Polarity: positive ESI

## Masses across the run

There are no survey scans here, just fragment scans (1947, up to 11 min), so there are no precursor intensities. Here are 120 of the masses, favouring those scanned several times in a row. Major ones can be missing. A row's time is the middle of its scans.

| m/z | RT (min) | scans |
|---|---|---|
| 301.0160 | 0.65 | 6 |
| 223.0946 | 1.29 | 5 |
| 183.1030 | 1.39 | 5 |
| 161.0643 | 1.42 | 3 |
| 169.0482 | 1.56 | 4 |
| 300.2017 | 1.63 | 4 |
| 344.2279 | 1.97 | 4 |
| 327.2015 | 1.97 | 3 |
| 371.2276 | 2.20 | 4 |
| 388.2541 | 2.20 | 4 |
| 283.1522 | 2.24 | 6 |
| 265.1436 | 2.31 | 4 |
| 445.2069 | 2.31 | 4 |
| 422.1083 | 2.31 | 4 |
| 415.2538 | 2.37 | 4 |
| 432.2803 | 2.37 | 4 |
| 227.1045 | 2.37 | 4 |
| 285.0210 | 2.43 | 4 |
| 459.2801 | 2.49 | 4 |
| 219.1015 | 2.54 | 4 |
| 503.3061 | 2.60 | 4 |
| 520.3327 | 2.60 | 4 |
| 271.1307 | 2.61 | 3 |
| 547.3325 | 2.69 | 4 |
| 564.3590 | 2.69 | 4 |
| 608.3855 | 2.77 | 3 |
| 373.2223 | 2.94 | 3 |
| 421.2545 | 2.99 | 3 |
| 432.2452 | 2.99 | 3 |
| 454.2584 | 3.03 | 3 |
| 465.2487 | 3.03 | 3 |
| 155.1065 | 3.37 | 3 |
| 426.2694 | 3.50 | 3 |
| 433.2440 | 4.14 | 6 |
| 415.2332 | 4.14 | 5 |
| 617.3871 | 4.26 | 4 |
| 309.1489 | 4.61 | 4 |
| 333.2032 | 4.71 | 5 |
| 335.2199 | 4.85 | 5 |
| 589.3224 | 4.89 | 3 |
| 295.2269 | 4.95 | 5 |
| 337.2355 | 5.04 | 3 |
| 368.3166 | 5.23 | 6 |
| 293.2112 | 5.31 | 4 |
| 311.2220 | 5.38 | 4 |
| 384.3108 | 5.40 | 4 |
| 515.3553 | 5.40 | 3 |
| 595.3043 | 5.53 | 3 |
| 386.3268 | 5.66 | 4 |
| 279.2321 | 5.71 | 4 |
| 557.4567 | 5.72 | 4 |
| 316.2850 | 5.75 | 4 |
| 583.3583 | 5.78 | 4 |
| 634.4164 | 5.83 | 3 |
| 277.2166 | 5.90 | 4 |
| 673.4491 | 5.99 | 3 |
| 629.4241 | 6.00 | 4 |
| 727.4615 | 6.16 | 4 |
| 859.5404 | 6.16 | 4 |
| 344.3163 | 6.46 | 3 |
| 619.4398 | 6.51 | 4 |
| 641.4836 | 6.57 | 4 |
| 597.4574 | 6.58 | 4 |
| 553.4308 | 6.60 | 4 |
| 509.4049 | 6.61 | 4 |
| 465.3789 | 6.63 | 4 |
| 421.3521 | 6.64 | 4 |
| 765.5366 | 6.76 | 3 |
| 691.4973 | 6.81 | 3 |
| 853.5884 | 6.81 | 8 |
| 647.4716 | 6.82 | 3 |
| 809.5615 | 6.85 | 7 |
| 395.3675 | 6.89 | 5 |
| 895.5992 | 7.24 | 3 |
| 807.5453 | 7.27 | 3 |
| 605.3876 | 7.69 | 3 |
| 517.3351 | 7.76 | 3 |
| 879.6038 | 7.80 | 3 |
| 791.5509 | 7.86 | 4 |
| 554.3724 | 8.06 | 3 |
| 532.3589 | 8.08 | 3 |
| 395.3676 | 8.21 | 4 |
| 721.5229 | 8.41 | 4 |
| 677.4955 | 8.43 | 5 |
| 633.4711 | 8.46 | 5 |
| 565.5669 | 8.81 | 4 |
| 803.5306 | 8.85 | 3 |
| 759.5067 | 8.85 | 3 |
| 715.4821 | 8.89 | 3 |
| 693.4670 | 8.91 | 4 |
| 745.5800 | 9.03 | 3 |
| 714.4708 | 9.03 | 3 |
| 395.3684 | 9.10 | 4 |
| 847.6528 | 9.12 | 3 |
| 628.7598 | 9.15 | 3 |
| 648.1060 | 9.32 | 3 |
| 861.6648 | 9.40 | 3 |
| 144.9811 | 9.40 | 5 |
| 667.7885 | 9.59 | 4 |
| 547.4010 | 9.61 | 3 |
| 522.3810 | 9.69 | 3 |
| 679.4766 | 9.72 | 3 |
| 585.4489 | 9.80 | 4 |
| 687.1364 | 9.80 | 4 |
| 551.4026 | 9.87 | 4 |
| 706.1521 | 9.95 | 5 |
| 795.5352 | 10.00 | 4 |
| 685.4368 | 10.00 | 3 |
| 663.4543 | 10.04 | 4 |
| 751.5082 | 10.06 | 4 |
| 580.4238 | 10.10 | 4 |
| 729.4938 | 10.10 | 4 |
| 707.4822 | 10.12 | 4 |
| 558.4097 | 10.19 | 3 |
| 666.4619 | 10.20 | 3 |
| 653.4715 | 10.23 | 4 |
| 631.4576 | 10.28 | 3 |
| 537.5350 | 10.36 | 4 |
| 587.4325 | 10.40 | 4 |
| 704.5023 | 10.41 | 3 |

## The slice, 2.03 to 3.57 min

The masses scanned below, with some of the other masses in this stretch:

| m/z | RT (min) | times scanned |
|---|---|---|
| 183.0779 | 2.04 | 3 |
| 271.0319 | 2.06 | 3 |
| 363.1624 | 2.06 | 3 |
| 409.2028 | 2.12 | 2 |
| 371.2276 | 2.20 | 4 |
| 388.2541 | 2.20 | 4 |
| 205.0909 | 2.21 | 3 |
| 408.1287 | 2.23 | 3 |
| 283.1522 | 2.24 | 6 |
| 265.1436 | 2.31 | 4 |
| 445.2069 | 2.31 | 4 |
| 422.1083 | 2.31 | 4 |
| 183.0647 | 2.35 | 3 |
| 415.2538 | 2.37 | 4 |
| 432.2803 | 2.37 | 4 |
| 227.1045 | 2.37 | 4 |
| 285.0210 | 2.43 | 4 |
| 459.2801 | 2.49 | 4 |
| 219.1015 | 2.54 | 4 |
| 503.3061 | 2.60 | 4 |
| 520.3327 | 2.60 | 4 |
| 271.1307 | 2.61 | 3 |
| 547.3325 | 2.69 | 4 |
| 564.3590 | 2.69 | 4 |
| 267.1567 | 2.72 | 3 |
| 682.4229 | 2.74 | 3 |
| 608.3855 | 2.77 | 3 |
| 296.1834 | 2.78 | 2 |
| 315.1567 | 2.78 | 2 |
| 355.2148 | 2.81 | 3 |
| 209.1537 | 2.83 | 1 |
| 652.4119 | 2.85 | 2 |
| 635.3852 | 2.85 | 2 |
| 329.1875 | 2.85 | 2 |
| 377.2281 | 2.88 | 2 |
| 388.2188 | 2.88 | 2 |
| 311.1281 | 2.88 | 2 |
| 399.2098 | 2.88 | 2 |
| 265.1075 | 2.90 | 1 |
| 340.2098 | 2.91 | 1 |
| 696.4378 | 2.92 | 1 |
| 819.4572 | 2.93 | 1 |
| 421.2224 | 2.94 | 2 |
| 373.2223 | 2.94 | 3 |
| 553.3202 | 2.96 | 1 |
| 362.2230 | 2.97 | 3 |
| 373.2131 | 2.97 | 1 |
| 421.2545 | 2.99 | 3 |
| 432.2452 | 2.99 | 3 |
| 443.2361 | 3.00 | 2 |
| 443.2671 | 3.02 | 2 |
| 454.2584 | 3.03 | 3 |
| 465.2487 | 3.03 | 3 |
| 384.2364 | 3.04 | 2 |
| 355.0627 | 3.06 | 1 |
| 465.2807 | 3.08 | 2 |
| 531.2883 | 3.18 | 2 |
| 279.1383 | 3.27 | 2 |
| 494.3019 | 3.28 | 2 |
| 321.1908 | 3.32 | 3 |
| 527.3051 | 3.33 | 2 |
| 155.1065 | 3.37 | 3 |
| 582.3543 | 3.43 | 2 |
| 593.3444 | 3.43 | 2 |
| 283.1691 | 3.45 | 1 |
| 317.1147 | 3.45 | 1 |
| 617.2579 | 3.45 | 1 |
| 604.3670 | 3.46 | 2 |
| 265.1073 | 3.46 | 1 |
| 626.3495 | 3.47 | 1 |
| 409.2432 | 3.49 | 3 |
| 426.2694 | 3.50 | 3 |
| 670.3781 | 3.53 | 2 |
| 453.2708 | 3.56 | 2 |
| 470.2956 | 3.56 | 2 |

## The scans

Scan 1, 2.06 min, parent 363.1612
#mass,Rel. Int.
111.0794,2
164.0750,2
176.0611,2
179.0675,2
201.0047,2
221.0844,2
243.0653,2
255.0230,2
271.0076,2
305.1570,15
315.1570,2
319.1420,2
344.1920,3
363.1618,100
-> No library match. No formula scored well. Precursor loses CH4S to 315.1570.

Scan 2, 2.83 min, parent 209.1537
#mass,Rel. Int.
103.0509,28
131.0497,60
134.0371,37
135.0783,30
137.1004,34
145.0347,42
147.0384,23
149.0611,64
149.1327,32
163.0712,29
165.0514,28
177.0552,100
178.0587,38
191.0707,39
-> Tentative composition C13H21O2+. Some main peaks are unassigned, so the spectrum may be mixed.

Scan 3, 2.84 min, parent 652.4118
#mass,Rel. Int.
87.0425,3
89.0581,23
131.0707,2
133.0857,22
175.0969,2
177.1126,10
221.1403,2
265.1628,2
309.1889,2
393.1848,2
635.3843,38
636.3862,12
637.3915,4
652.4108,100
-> Likely HO-PEG14-OH, OCCOCCOCCOCCOCCOCCOCCOCCOCCOCCOCCOCCOCCOCCO (C28H58O15, [M+NH4]+). This scan alone may not settle the call. (p = 0.78).
Peak formulas, by exact mass:
- 131.0707 = C6H11O3+
- 133.0857 = C6H13O3+ (piece *CCOCCOCCO)
- 175.0969 = C8H15O4+
- 265.1628 = C12H25O6+ (piece *CCOCCOCCOCCOCCOCCO)
- 309.1889 = C14H29O7+ (piece *CCOCCOCCOCCOCCOCCOCCO)
- 635.3843 = C28H59O15+ (loss of NH3)
- 652.4108 = C28H62NO15+ precursor
Ranked candidates for C28H58O15 [M+NH4]+:
- HO-PEG14-OH, OCCOCCOCCOCCOCCOCCOCCOCCOCCOCCOCCOCCOCCOCCO 78%
- not listed 22%

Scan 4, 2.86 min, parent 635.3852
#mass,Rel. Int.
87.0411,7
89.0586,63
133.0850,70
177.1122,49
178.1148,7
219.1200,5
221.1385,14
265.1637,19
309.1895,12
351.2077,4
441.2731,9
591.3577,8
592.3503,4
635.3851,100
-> Comes out with scan 3, and together they fit one molecule, C28H58O15, as [M+NH4]+ there and [M+H]+ here. Likely HO-PEG14-OH, OCCOCCOCCOCCOCCOCCOCCOCCOCCOCCOCCOCCOCCOCCO (C28H58O15, [M+H]+). This scan alone may not settle the call. (p = 0.78).
Peak formulas, by exact mass:
- 89.0586 = C4H9O2+ (piece *CCOCCO)
- 133.0850 = C6H13O3+ (piece *CCOCCOCCO)
- 177.1122 = C8H17O4+ (piece *CCOCCOCCOCCO)
- 221.1385 = C10H21O5+ (piece *CCOCCOCCOCCOCCO)
- 265.1637 = C12H25O6+ (piece *CCOCCOCCOCCOCCOCCO)
- 309.1895 = C14H29O7+ (piece *CCOCCOCCOCCOCCOCCOCCO)
- 591.3577 = C26H55O14+ (loss of C2H4O)
- 635.3851 = C28H59O15+ precursor
Ranked candidates for C28H58O15 [M+H]+:
- HO-PEG14-OH, OCCOCCOCCOCCOCCOCCOCCOCCOCCOCCOCCOCCOCCOCCO 78%
- not listed 22%

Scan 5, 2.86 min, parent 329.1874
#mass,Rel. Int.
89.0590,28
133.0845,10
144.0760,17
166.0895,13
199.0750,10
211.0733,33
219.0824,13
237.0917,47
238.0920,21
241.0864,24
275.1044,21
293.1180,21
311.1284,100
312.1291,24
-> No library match. No formula scored well. Fragments with one fitting formula: 89.0590 C4H9O2+.

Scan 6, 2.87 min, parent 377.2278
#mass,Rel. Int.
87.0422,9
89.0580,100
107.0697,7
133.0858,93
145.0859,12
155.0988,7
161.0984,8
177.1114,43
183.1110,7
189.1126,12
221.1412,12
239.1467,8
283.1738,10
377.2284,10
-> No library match. No formula scored well. Fragments with one fitting formula: 145.0859 C7H13O3+, 133.0858 C6H13O3+, 107.0697 C4H11O3+.

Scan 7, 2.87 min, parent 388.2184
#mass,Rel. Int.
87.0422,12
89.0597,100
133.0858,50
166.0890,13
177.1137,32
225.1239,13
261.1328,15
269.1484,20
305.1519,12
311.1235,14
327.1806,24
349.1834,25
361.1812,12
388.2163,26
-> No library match. No formula scored well. Fragments with one fitting formula: 133.0858 C6H13O3+, 89.0597 C4H9O2+.

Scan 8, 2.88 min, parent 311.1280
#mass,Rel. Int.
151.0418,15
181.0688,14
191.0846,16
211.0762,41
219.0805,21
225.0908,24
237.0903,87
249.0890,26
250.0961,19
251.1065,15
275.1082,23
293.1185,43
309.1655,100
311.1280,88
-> C19H19O4+; most likely C19H18O4 as [M+H]+. No structure assigned.

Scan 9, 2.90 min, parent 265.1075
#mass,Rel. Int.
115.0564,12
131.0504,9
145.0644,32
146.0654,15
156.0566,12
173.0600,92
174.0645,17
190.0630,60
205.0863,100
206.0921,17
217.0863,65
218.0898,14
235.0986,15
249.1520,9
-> The ion is C14H17O5+. This scan alone may not settle the call. (p = 0.95).
Peak formulas, by exact mass:
- 145.0644 = C10H9O+
- 156.0566 = C11H8O+•
- 173.0600 = C11H9O2+ (loss of C3H8O3)
- 205.0863 = C12H13O3+ (loss of C2H4O2)
- 217.0863 = C13H13O3+ (loss of CH4O2)

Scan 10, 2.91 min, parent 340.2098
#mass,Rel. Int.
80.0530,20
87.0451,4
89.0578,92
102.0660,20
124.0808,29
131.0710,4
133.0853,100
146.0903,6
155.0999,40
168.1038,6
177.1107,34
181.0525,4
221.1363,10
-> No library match. No formula scored well. Fragments with one fitting formula: 133.0853 C6H13O3+, 102.0660 C3H8N3O+.

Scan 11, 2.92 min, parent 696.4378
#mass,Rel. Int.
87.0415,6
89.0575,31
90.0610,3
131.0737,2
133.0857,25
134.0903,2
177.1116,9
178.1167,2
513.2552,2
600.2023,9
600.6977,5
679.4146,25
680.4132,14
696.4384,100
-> Tentative composition C30H66NO16+. This scan alone may not settle the call.

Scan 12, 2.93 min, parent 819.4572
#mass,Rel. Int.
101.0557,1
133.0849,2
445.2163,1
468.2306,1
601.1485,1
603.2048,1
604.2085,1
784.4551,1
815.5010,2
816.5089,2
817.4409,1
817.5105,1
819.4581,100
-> Tentative composition C35H72NaO19+. This ion alone may not settle the call.

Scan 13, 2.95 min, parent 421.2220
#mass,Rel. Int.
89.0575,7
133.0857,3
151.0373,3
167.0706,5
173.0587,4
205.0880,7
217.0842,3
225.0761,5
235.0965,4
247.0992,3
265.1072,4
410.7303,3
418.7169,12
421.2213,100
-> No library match. No formula scored well. Fragments with one fitting formula: 133.0857 C6H13O3+.

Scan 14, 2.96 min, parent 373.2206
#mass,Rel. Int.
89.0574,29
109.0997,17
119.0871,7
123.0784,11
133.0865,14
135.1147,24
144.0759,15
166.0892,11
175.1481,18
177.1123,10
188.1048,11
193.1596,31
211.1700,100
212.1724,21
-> The ion is C19H33O7+. This scan alone may not settle the call.

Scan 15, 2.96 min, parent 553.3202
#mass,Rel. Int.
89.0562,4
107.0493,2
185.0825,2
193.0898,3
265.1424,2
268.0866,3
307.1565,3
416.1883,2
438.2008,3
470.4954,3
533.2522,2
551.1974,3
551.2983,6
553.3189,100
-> The ion is C24H50NaO12+. This ion alone may not settle the call.

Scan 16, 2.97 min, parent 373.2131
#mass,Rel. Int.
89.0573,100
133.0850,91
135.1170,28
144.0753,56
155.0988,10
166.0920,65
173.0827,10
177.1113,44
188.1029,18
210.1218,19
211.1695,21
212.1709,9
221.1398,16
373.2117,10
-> Likely magnesium adduct ion: MgC11H33N4O8+. (p = 0.58)

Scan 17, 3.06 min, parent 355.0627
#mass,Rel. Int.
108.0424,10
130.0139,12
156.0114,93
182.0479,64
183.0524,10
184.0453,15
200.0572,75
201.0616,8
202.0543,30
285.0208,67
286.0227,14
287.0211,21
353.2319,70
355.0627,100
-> C14H16ClN4O3S+; most likely C14H15ClN4O3S as [M+H]+. No structure assigned. (p = 0.89). Class: Benzene and substituted derivatives.
Peak formulas, by exact mass:
- 108.0424 = C4H4N4+•
- 156.0114 = C6H6NO2S+
- 182.0479 = C8H9ClN3+
- 200.0572 = C8H11ClN3O+
- 285.0208 = C10H10ClN4O2S+ (loss of C4H6O)
- 355.0627 = C14H16ClN4O3S+ precursor

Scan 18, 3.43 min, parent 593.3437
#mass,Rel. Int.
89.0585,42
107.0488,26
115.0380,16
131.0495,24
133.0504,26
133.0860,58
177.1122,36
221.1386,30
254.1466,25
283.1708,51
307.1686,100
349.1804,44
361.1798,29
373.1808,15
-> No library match. No formula scored well. Fragments with one fitting formula: 133.0860 C6H13O3+, 133.0504 C6H5N4+, 115.0380 C5H7O3+, 107.0488 C7H7O+.

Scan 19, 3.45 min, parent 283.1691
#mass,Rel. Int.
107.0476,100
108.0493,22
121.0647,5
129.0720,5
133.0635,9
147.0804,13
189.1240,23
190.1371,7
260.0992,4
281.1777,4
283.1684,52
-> The ion is C19H23O2+. This scan alone may not settle the call. Some main peaks are unassigned, so the spectrum may be mixed.

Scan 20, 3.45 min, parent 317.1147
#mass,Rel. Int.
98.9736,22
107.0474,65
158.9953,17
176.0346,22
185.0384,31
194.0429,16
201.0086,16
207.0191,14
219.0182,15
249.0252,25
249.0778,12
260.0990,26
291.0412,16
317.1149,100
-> The ion is C19H18NaO3+. This ion alone may not settle the call. Some main peaks are unassigned, so the spectrum may be mixed.

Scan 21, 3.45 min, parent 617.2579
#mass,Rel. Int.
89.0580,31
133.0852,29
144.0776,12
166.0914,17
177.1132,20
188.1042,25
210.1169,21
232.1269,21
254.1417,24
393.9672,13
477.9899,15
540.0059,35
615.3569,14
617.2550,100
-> Tentative composition C30H42NaO12+. This scan alone may not settle the call.

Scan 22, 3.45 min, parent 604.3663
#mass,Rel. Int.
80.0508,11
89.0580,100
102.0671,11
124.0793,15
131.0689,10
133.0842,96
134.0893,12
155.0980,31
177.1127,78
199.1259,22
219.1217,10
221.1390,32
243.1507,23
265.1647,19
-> Tentative composition C30H54NO11+. This scan alone may not settle the call. Some main peaks are unassigned, so the spectrum may be mixed.

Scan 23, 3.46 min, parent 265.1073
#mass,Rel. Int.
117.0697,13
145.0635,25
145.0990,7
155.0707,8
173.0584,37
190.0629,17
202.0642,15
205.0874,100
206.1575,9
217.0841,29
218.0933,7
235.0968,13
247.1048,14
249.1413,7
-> Tentative composition C14H17O5+.

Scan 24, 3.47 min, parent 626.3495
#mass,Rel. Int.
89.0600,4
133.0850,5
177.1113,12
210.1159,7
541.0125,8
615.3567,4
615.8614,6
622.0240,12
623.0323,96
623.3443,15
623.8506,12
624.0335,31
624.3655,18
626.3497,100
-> Tentative composition C30H53NNaO11+. This ion alone may not settle the call.

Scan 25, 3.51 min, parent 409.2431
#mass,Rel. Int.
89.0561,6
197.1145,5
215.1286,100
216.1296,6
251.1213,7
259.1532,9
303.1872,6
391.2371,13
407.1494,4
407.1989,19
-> Tentative composition C19H37O9+. This scan alone may not settle the call.

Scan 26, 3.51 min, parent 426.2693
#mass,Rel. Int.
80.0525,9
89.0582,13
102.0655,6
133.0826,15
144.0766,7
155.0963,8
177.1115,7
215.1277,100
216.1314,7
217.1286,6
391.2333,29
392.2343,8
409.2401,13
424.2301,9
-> C19H40NO9+; most likely C19H36O9 as [M+NH4]+. No structure assigned. This scan alone may not settle the call. (p = 0.83).
Peak formulas, by exact mass:
- 177.1115 = C8H17O4+
- 215.1277 = C11H19O4+
- 409.2401 = C19H37O9+ (loss of NH3)
Ranked candidates for C19H36O9 [M+NH4]+:
- O=C(O)CCCCCCCC(=O)OCCOCCOCCOCCOCCO (in silico) 16%
- not listed 84%

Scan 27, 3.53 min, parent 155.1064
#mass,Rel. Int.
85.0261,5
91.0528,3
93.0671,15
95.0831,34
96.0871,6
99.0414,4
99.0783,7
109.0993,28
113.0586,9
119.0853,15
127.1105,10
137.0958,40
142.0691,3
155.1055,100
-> The ion is C9H15O2+. This scan alone may not settle the call.

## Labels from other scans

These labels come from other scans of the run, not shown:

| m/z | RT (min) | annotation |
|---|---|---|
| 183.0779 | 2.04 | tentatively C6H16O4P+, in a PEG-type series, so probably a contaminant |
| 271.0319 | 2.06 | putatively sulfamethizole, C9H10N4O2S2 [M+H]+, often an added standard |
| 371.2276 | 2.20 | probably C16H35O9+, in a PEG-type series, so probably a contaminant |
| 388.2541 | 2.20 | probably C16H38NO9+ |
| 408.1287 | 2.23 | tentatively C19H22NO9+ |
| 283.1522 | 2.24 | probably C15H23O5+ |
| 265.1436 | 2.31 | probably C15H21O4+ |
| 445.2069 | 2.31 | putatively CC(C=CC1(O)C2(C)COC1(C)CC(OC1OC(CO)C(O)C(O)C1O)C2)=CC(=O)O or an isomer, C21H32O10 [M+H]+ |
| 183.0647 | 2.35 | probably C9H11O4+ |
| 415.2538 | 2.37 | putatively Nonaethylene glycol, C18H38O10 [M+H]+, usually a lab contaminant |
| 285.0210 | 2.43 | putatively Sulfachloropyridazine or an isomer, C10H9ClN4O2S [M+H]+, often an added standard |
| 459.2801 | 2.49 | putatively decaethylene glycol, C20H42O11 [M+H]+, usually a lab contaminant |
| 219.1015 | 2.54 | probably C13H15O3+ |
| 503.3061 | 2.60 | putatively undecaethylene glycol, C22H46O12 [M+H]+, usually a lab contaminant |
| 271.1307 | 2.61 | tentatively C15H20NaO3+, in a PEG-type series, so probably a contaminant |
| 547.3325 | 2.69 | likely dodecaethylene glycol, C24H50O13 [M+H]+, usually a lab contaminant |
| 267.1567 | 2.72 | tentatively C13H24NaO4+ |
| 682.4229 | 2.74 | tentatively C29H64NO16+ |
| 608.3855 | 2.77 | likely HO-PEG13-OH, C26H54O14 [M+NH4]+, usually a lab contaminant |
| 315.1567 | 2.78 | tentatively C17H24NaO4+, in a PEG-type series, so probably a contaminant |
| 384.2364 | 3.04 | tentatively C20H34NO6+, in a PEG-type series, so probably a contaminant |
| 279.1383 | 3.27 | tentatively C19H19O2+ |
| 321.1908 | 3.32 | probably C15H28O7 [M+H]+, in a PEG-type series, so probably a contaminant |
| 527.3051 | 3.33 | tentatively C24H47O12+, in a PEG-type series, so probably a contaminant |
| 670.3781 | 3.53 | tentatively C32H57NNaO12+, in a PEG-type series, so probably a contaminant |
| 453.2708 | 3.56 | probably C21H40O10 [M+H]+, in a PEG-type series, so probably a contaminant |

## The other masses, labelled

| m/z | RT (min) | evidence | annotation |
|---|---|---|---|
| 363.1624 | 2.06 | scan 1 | not assigned |
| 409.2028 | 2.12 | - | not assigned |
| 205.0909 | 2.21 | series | probably a PEG-type polymer or detergent, one of a series with steps of C2H4O |
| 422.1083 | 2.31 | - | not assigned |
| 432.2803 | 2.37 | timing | probably [M+NH4]+ of the molecule that gives 415.2538 (putatively Nonaethylene glycol), usually a lab contaminant |
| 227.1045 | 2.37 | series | probably a PEG-type polymer or detergent, one of a series with steps of C2H4O |
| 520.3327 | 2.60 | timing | probably [M+NH4]+ of the molecule that gives 503.3061 (putatively undecaethylene glycol), usually a lab contaminant |
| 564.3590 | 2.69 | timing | probably [M+NH4]+ of the molecule that gives 547.3325 (likely dodecaethylene glycol), usually a lab contaminant |
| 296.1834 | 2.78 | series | probably a PEG-type polymer or detergent, one of a series with steps of C2H4O |
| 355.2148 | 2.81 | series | probably a PEG-type polymer or detergent, one of a series with steps of C2H4O |
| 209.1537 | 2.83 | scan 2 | tentatively C13H21O2+ (the spectrum may be mixed) |
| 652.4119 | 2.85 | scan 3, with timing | probably [M+NH4]+ of the molecule that gives 635.3852 (likely HO-PEG14-OH), usually a lab contaminant |
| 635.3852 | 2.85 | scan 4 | likely HO-PEG14-OH, C28H58O15 [M+H]+, usually a lab contaminant |
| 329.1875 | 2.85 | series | probably a PEG-type polymer or detergent, one of a series with steps of C2H4O |
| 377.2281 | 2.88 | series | probably a PEG-type polymer or detergent, one of a series with steps of C2H4O |
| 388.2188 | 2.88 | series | probably a PEG-type polymer or detergent, one of a series with steps of C2H4O |
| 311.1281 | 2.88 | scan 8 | probably C19H18O4 [M+H]+ |
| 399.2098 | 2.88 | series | probably a PEG-type polymer or detergent, one of a series with steps of C2H4O |
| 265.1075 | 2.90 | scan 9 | probably C14H17O5+ |
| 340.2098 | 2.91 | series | probably a PEG-type polymer or detergent, one of a series with steps of C2H4O |
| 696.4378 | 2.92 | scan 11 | tentatively C30H66NO16+, in a PEG-type series, so probably a contaminant |
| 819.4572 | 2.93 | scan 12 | tentatively C35H72NaO19+ |
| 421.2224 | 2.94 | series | probably a PEG-type polymer or detergent, one of a series with steps of C2H4O |
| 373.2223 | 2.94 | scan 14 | probably C19H33O7+ |
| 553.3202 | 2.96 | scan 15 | probably C24H50NaO12+ |
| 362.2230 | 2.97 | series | probably a PEG-type polymer or detergent, one of a series with steps of C2H4O |
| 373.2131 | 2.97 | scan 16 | probably a magnesium adduct ion, in a PEG-type series, so probably a contaminant |
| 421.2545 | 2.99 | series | probably a PEG-type polymer or detergent, one of a series with steps of C2H4O |
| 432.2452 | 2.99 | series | probably a PEG-type polymer or detergent, one of a series with steps of C2H4O |
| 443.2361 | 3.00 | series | probably a PEG-type polymer or detergent, one of a series with steps of C2H4O |
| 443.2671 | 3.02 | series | probably a PEG-type polymer or detergent, one of a series with steps of C2H4O |
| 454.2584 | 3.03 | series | probably a PEG-type polymer or detergent, one of a series with steps of C2H4O |
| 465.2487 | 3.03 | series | probably a PEG-type polymer or detergent, one of a series with steps of C2H4O |
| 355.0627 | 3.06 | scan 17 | probably C14H15ClN4O3S [M+H]+ |
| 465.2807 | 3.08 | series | probably a PEG-type polymer or detergent, one of a series with steps of C2H4O |
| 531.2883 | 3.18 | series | probably a PEG-type polymer or detergent, one of a series with steps of C2H4O |
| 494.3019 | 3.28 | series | probably a PEG-type polymer or detergent, one of a series with steps of C2H4O |
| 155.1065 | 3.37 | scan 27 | probably C9H15O2+ |
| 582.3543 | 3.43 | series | probably a PEG-type polymer or detergent, one of a series with steps of C2H4O |
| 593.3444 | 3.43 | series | probably a PEG-type polymer or detergent, one of a series with steps of C2H4O |
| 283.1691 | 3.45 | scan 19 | probably C19H23O2+ (the spectrum may be mixed) |
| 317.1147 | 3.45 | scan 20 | probably C19H18NaO3+ (the spectrum may be mixed) |
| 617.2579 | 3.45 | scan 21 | tentatively C30H42NaO12+ |
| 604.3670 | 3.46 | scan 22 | tentatively C30H54NO11+ (the spectrum may be mixed), in a PEG-type series, so probably a contaminant |
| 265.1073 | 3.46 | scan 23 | tentatively C14H17O5+ |
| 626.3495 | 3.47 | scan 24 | tentatively C30H53NNaO11+, in a PEG-type series, so probably a contaminant |
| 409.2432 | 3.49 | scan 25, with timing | probably [M+H]+ of the molecule that gives 426.2694 (C19H36O9), in a PEG-type series, so probably a contaminant |
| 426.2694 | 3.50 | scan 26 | probably C19H36O9 [M+NH4]+, in a PEG-type series, so probably a contaminant |
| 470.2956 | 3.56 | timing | probably [M+NH4]+ of the molecule that gives 453.2708 (C21H40O10), in a PEG-type series, so probably a contaminant |

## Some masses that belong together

- At 2.37 min, 2 masses probably come from one molecule, putatively Nonaethylene glycol (C18H38O10), usually a lab contaminant: 415.2538 [M+H]+ and 432.2803 [M+NH4]+.
- At 2.60 min, 2 masses probably come from one molecule, putatively undecaethylene glycol (C22H46O12), usually a lab contaminant: 503.3061 [M+H]+ and 520.3327 [M+NH4]+.
- At 2.69 min, 2 masses probably come from one molecule, likely dodecaethylene glycol (C24H50O13), usually a lab contaminant: 547.3325 [M+H]+ and 564.3590 [M+NH4]+.
- At 2.85 min, 2 masses probably come from one molecule, likely HO-PEG14-OH (C28H58O15), usually a lab contaminant: 635.3852 [M+H]+ and 652.4119 [M+NH4]+.
- At 3.50 min, 2 masses probably come from one molecule, C19H36O9, in a PEG-type series, so probably a contaminant: 426.2694 [M+NH4]+ and 409.2432 [M+H]+.
- At 3.56 min, 2 masses probably come from one molecule, C21H40O10, in a PEG-type series, so probably a contaminant: 453.2708 [M+H]+ and 470.2956 [M+NH4]+.